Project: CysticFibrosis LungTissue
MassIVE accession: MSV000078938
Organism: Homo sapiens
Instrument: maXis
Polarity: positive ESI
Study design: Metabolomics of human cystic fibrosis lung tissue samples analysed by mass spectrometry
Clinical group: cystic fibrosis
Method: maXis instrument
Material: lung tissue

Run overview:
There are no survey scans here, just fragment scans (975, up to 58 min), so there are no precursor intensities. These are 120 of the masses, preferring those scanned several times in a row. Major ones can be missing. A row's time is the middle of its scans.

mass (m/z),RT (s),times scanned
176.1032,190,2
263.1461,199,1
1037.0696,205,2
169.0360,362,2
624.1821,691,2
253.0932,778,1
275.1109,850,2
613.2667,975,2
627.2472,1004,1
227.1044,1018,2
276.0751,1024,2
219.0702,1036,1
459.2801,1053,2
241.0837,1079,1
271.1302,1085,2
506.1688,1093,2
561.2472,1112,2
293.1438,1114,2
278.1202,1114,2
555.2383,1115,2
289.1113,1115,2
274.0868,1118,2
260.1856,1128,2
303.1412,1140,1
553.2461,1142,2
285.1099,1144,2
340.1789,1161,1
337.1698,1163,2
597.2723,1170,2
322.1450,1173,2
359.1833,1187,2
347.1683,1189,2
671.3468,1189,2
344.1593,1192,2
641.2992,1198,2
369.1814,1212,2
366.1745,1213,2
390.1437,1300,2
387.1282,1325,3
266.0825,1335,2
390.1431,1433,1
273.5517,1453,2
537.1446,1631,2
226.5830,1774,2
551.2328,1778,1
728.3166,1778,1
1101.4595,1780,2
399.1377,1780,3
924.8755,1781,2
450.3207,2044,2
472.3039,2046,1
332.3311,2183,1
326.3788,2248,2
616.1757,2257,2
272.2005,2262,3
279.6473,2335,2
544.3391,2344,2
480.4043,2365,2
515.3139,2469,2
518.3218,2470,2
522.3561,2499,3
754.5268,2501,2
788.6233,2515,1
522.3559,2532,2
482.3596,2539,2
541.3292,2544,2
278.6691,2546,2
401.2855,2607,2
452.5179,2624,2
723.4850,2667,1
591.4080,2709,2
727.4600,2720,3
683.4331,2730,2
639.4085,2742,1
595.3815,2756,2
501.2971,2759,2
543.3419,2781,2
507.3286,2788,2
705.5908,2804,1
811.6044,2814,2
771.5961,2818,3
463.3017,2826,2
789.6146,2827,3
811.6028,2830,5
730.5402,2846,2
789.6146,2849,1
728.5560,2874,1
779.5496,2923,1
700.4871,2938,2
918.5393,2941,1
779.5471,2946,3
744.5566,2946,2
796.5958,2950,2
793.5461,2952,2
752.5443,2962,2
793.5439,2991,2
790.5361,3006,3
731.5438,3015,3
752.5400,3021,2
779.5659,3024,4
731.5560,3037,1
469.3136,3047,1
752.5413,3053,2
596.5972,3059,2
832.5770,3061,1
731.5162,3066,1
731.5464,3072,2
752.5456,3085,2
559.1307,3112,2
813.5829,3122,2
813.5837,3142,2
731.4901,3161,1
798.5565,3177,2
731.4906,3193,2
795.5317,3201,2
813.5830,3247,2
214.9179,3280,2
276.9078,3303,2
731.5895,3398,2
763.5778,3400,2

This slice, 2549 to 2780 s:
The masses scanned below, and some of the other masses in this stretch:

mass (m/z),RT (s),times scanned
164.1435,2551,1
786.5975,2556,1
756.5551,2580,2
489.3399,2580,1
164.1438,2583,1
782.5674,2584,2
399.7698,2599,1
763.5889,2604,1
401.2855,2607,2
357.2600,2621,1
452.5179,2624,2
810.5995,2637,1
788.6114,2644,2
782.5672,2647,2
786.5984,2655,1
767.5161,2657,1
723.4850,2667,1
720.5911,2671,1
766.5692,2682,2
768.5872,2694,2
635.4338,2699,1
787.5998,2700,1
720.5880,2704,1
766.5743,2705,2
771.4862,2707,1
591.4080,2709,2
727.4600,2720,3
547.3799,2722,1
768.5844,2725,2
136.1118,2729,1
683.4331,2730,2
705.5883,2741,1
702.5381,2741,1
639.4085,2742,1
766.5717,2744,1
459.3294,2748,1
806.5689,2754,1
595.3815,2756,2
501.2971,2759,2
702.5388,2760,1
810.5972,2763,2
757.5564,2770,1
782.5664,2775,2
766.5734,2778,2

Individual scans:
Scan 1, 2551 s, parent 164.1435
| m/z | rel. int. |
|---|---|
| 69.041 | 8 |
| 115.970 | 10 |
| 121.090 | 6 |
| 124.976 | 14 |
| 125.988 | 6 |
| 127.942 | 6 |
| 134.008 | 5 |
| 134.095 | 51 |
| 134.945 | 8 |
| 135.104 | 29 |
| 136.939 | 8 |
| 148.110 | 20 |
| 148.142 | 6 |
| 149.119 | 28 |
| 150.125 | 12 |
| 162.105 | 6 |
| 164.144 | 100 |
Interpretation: C11H18N+; most likely C11H17N as [M+H]+. No structure assigned.
Assigned peaks:
- 164.144 C11H18N+ precursor
- 134.095 C9H12N+ loss of C2H6

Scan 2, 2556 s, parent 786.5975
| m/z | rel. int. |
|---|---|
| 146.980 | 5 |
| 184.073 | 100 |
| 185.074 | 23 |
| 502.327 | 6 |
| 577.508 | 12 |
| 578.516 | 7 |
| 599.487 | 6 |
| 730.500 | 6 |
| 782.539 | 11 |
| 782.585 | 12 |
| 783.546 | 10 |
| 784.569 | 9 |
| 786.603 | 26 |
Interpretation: Ion formula probably C44H85NO8P+.
Assigned peaks:
- 786.603 C44H85NO8P+ precursor
- 578.516 C36H68NO4+
- 502.327 C26H49NO6P+

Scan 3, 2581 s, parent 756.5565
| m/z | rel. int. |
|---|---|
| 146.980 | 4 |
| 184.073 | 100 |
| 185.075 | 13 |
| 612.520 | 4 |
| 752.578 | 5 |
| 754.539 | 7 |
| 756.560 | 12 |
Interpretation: C42H79NO8P+; most likely C42H78NO8P as [M+H]+. No structure assigned. Likely class: Glycerophospholipids.

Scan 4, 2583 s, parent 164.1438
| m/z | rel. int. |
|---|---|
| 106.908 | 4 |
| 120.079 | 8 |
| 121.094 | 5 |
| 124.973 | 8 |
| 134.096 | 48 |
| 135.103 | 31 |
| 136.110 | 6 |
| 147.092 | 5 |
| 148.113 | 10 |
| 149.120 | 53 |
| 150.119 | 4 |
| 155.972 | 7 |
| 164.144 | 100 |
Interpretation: C11H18N+; most likely C11H17N as [M+H]+. No structure assigned.
Assigned peaks:
- 164.144 C11H18N+ precursor
- 148.113 C10H14N+ loss of CH4
- 136.110 C9H14N+ loss of C2H4
- 134.096 C9H12N+ loss of C2H6

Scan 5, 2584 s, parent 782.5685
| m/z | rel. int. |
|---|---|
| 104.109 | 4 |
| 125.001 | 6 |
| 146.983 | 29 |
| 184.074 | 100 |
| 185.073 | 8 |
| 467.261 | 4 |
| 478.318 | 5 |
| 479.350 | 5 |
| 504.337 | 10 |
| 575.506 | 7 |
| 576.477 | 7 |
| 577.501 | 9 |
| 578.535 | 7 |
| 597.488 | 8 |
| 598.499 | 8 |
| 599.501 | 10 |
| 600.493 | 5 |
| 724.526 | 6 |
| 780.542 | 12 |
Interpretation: Ion formula probably C44H81NO8P+. Likely class: Glycerophospholipids.
Assigned peaks:
- 724.526 C41H75NO7P+ loss of C3H6O
- 576.477 C32H67NO5P+
- 575.506 C37H67O4+
- 479.350 C25H52O6P+
- 146.983 C4H4O4P+
- 125.001 C2H6O4P+
- 104.109 C5H14NO+

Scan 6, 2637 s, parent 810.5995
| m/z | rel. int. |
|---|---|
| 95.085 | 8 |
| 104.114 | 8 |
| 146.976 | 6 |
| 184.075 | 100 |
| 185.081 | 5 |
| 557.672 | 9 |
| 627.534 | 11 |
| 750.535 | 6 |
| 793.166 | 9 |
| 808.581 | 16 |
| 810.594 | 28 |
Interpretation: C46H85NO8P+; most likely C46H84NO8P as [M+H]+. No structure assigned.
Assigned peaks:
- 810.594 C46H85NO8P+ precursor
- 750.535 C43H77NO7P+ loss of C3H8O
- 95.085 C7H11+

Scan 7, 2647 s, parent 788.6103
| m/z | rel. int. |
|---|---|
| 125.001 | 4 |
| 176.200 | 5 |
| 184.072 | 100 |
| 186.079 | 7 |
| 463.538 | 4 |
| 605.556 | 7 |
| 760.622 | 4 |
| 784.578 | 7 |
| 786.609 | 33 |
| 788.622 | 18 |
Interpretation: C44H87NO8P+; most likely C44H86NO8P as [M+H]+. No structure assigned. Likely class: Glycerophospholipids.
Assigned peaks:
- 788.622 C44H87NO8P+ precursor
- 760.622 C43H87NO7P+ loss of CO
- 605.556 C39H73O4+
- 125.001 C2H6O4P+

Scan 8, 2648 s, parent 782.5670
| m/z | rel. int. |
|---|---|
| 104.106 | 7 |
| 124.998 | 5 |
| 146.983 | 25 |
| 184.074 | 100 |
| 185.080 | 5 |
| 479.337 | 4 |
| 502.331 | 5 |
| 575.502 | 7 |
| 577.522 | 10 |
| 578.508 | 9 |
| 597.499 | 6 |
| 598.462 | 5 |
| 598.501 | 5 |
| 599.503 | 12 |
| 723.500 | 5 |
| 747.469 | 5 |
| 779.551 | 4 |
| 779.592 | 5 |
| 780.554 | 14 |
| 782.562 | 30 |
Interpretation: Ion formula probably C42H82NNaO8P+. Likely class: Glycerophospholipids.
Assigned peaks:
- 782.562 C42H82NNaO8P+ precursor
- 723.500 C39H73NaO8P+ loss of C3H9N
- 104.106 C5H14NO+

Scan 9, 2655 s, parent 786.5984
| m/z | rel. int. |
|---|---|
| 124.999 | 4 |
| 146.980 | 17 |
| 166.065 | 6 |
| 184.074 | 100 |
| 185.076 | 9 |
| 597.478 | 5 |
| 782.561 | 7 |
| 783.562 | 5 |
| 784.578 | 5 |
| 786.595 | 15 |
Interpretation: Ion formula C44H85NO8P+; adduct and structure open. Likely class: Glycerophospholipids.
Assigned peaks:
- 786.595 C44H85NO8P+ precursor
- 124.999 C2H6O4P+

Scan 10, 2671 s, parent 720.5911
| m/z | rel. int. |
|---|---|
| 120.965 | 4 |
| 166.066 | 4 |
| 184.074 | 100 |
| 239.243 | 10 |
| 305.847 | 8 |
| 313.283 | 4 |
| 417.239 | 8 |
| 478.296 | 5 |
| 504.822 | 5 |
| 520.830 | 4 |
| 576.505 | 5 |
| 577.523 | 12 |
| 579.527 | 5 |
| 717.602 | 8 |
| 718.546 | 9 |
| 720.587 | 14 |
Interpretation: C40H83NO7P+; most likely C40H82NO7P as [M+H]+. No structure assigned. Likely class: Glycerophospholipids.
Assigned peaks:
- 720.587 C40H83NO7P+ precursor
- 577.523 C37H69O4+
- 166.066 C12H8N+

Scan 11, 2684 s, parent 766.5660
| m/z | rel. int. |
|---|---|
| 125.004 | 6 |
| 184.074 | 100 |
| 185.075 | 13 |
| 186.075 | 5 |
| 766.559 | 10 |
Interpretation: C40H81NO10P+; most likely C40H80NO10P as [M+H]+. No structure assigned. Likely class: Glycerophospholipids.
Assigned peaks:
- 766.559 C40H81NO10P+ precursor
- 186.075 C8H12NO4+

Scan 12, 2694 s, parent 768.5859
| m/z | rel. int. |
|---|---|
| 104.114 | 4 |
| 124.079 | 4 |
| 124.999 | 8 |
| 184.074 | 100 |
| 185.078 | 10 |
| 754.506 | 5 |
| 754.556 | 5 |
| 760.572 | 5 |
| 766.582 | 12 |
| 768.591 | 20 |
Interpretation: C44H83NO7P+; most likely C44H82NO7P as [M+H]+. No structure assigned. Likely class: Glycerophospholipids.
Assigned peaks:
- 768.591 C44H83NO7P+ precursor
- 124.999 C2H6O4P+

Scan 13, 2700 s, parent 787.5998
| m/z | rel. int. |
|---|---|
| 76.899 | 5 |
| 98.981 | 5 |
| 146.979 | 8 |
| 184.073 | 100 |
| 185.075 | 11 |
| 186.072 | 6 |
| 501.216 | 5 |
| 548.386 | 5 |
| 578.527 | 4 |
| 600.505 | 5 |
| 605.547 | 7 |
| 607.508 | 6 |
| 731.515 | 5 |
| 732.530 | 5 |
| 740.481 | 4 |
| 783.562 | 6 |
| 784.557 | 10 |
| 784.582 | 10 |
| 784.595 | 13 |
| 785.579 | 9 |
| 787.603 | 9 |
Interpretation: C43H84N2O8P+; most likely C43H80NO8P as [M+NH4]+. No structure assigned.

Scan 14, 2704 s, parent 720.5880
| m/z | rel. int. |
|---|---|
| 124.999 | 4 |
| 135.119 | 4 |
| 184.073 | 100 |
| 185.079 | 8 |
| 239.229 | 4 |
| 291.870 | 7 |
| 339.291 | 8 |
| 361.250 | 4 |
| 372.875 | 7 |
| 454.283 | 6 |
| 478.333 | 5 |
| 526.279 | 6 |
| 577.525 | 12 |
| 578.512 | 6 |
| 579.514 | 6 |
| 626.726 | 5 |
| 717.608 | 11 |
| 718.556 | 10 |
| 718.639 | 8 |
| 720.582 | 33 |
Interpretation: C40H83NO7P+; most likely C40H82NO7P as [M+H]+. No structure assigned. Likely class: Glycerophospholipids.
Assigned peaks:
- 579.514 C33H72O5P+
- 577.525 C37H69O4+
- 478.333 C24H49NO6P+
- 339.291 C21H39O3+
- 124.999 C2H6O4P+

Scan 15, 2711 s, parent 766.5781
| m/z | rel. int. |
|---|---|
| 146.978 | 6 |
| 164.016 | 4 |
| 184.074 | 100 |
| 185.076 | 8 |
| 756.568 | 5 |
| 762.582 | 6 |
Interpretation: Ion formula C44H81NO7P+; adduct and structure open.

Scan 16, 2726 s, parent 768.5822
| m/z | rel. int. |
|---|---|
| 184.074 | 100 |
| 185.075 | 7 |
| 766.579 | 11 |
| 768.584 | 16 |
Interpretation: Probably PC O-36:4, C44H82NO7P, as [M+H]+. A better scan would help confirm this.

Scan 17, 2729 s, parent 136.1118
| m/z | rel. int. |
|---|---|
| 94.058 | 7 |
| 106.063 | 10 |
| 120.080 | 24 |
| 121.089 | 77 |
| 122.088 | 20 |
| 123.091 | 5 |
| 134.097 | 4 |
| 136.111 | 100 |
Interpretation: Ion formula C9H14N+; adduct and structure open. Likely class: Pyridines and derivatives.
Assigned peaks:
- 136.111 C9H14N+ precursor
- 120.080 C8H10N+ loss of CH4
- 106.063 C7H8N+ loss of C2H6

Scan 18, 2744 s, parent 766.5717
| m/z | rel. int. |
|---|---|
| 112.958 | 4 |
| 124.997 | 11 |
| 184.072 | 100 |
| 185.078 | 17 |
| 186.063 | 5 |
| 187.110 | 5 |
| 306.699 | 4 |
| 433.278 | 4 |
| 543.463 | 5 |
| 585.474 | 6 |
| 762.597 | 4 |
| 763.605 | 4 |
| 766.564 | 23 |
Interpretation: Ion formula probably C44H81NO7P+. A better scan would help confirm this.
Assigned peaks:
- 187.110 C13H15O+

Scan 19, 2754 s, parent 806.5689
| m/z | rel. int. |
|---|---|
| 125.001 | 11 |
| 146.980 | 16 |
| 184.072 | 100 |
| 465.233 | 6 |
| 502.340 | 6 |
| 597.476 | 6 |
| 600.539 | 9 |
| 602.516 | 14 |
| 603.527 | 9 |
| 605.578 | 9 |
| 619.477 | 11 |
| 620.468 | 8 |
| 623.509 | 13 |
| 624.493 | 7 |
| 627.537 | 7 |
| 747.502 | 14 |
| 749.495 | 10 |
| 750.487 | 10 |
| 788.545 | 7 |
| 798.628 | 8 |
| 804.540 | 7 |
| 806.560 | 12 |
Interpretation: C46H81NO8P+; most likely C46H80NO8P as [M+H]+. No structure assigned. Likely class: Glycerophospholipids.
Assigned peaks:
- 747.502 C43H72O8P+ loss of C3H9N
- 627.537 C41H71O4+
- 623.509 C41H67O4+
- 620.468 C33H67NO7P+
- 619.477 C34H68O7P+
- 602.516 C38H68NO4+
- 600.539 C39H70NO3+
- 125.001 C2H6O4P+

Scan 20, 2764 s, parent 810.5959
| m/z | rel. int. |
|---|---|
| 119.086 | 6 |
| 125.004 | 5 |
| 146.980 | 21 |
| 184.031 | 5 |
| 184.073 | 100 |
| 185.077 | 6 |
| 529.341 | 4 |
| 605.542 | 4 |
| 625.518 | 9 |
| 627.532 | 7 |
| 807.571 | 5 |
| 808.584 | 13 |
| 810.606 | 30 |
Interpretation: C46H85NO8P+; most likely C46H84NO8P as [M+H]+. No structure assigned.
Assigned peaks:
- 810.606 C46H85NO8P+ precursor
- 119.086 C9H11+

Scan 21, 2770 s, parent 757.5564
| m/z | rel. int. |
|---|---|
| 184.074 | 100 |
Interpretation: Probably PC 34:3, C42H78NO8P, as [M+H]+. What was isolated is the M+1 isotope of that ion.

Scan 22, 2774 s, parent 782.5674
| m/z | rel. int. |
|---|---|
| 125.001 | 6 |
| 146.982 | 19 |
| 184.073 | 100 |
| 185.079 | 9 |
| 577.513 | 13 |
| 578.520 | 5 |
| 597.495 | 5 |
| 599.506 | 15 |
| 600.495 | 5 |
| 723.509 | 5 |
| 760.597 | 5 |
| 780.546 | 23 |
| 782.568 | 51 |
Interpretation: Ion formula probably C44H81NO8P+.
Assigned peaks:
- 782.568 C44H81NO8P+ precursor
- 599.506 C39H67O4+
- 125.001 C2H6O4P+

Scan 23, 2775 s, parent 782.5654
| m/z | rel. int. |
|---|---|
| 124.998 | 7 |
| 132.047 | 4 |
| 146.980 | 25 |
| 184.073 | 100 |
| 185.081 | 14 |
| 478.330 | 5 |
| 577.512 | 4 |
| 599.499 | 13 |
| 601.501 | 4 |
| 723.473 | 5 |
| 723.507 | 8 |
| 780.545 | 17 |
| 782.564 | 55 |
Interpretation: Ion formula probably C44H81NO8P+.
Assigned peaks:
- 782.564 C44H81NO8P+ precursor
- 478.330 C24H49NO6P+
- 185.081 C9H13O4+
- 124.998 C2H6O4P+

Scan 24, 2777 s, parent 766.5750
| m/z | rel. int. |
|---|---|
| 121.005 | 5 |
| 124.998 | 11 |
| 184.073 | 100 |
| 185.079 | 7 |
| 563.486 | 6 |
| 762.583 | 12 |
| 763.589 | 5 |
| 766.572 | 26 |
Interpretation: Ion formula probably C44H81NO7P+. A better scan would help confirm this.
Assigned peaks:
- 766.572 C44H81NO7P+ precursor
- 124.998 C2H6O4P+
- 121.005 C3H6O3P+

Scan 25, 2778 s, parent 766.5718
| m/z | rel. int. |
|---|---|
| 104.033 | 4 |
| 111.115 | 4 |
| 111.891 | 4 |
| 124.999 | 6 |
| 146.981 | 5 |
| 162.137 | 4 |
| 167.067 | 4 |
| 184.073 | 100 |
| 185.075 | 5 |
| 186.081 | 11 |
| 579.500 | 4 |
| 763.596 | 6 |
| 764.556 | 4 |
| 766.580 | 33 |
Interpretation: Ion formula probably C44H81NO7P+. A better scan would help confirm this.
Assigned peaks:
- 766.580 C44H81NO7P+ precursor
- 124.999 C2H6O4P+
- 104.033 C3H6NO3+

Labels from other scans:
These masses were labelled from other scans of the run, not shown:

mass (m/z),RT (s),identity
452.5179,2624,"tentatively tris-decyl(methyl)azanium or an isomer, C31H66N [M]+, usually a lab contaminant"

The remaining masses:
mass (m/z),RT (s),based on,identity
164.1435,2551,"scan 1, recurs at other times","probably C11H17N [M+H]+ (perhaps background, or a peak's tail)"
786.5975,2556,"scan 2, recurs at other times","tentatively C44H85NO8P+ (perhaps background, or a peak's tail)"
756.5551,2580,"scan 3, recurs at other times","probably C42H78NO8P [M+H]+ (perhaps background, or a peak's tail)"
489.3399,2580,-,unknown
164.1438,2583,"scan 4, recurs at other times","probably C11H17N [M+H]+ (perhaps background, or a peak's tail)"
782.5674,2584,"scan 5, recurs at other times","tentatively C44H81NO8P+ (perhaps background, or a peak's tail)"
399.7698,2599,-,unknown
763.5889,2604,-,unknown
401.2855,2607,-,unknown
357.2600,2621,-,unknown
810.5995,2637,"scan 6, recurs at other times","probably C46H84NO8P [M+H]+ (perhaps background, or a peak's tail)"
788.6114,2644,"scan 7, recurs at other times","probably C44H86NO8P [M+H]+ (perhaps background, or a peak's tail)"
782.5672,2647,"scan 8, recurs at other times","tentatively C42H82NNaO8P+ (perhaps background, or a peak's tail)"
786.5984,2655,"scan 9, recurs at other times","C44H85NO8P+ (perhaps background, or a peak's tail)"
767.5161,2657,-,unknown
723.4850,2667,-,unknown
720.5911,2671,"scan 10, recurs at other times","probably C40H82NO7P [M+H]+ (perhaps background, or a peak's tail)"
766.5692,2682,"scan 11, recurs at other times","probably C40H80NO10P [M+H]+ (perhaps background, or a peak's tail)"
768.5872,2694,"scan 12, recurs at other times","probably C44H82NO7P [M+H]+ (perhaps background, or a peak's tail)"
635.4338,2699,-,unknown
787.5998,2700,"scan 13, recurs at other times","probably C43H80NO8P [M+NH4]+ (perhaps background, or a peak's tail)"
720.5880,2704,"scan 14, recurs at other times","probably C40H82NO7P [M+H]+ (perhaps background, or a peak's tail)"
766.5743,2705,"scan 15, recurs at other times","C44H81NO7P+ (perhaps background, or a peak's tail)"
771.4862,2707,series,"likely a PEG-type polymer or detergent, one of a series with steps of C2H4O"
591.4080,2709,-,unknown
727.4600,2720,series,"likely a PEG-type polymer or detergent, one of a series with steps of C2H4O"
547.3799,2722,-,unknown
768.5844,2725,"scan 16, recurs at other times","likely PC O-36:4, C44H82NO7P [M+H]+ (perhaps background, or a peak's tail)"
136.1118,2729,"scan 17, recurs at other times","C9H14N+ (perhaps background, or a peak's tail)"
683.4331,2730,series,"likely a PEG-type polymer or detergent, one of a series with steps of C2H4O"
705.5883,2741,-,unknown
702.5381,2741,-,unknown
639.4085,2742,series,"likely a PEG-type polymer or detergent, one of a series with steps of C2H4O"
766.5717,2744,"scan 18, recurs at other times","tentatively C44H81NO7P+ (perhaps background, or a peak's tail)"
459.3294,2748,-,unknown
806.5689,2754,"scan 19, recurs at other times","probably C46H80NO8P [M+H]+ (perhaps background, or a peak's tail)"
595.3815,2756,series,"likely a PEG-type polymer or detergent, one of a series with steps of C2H4O"
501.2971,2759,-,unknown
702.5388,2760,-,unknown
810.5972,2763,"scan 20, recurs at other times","probably C46H84NO8P [M+H]+ (perhaps background, or a peak's tail)"
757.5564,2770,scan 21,perhaps an isotope peak of C42H79NO8P+
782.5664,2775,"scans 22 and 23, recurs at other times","tentatively C44H81NO8P+ (perhaps background, or a peak's tail)"
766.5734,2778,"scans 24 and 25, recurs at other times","tentatively C44H81NO7P+ (perhaps background, or a peak's tail)"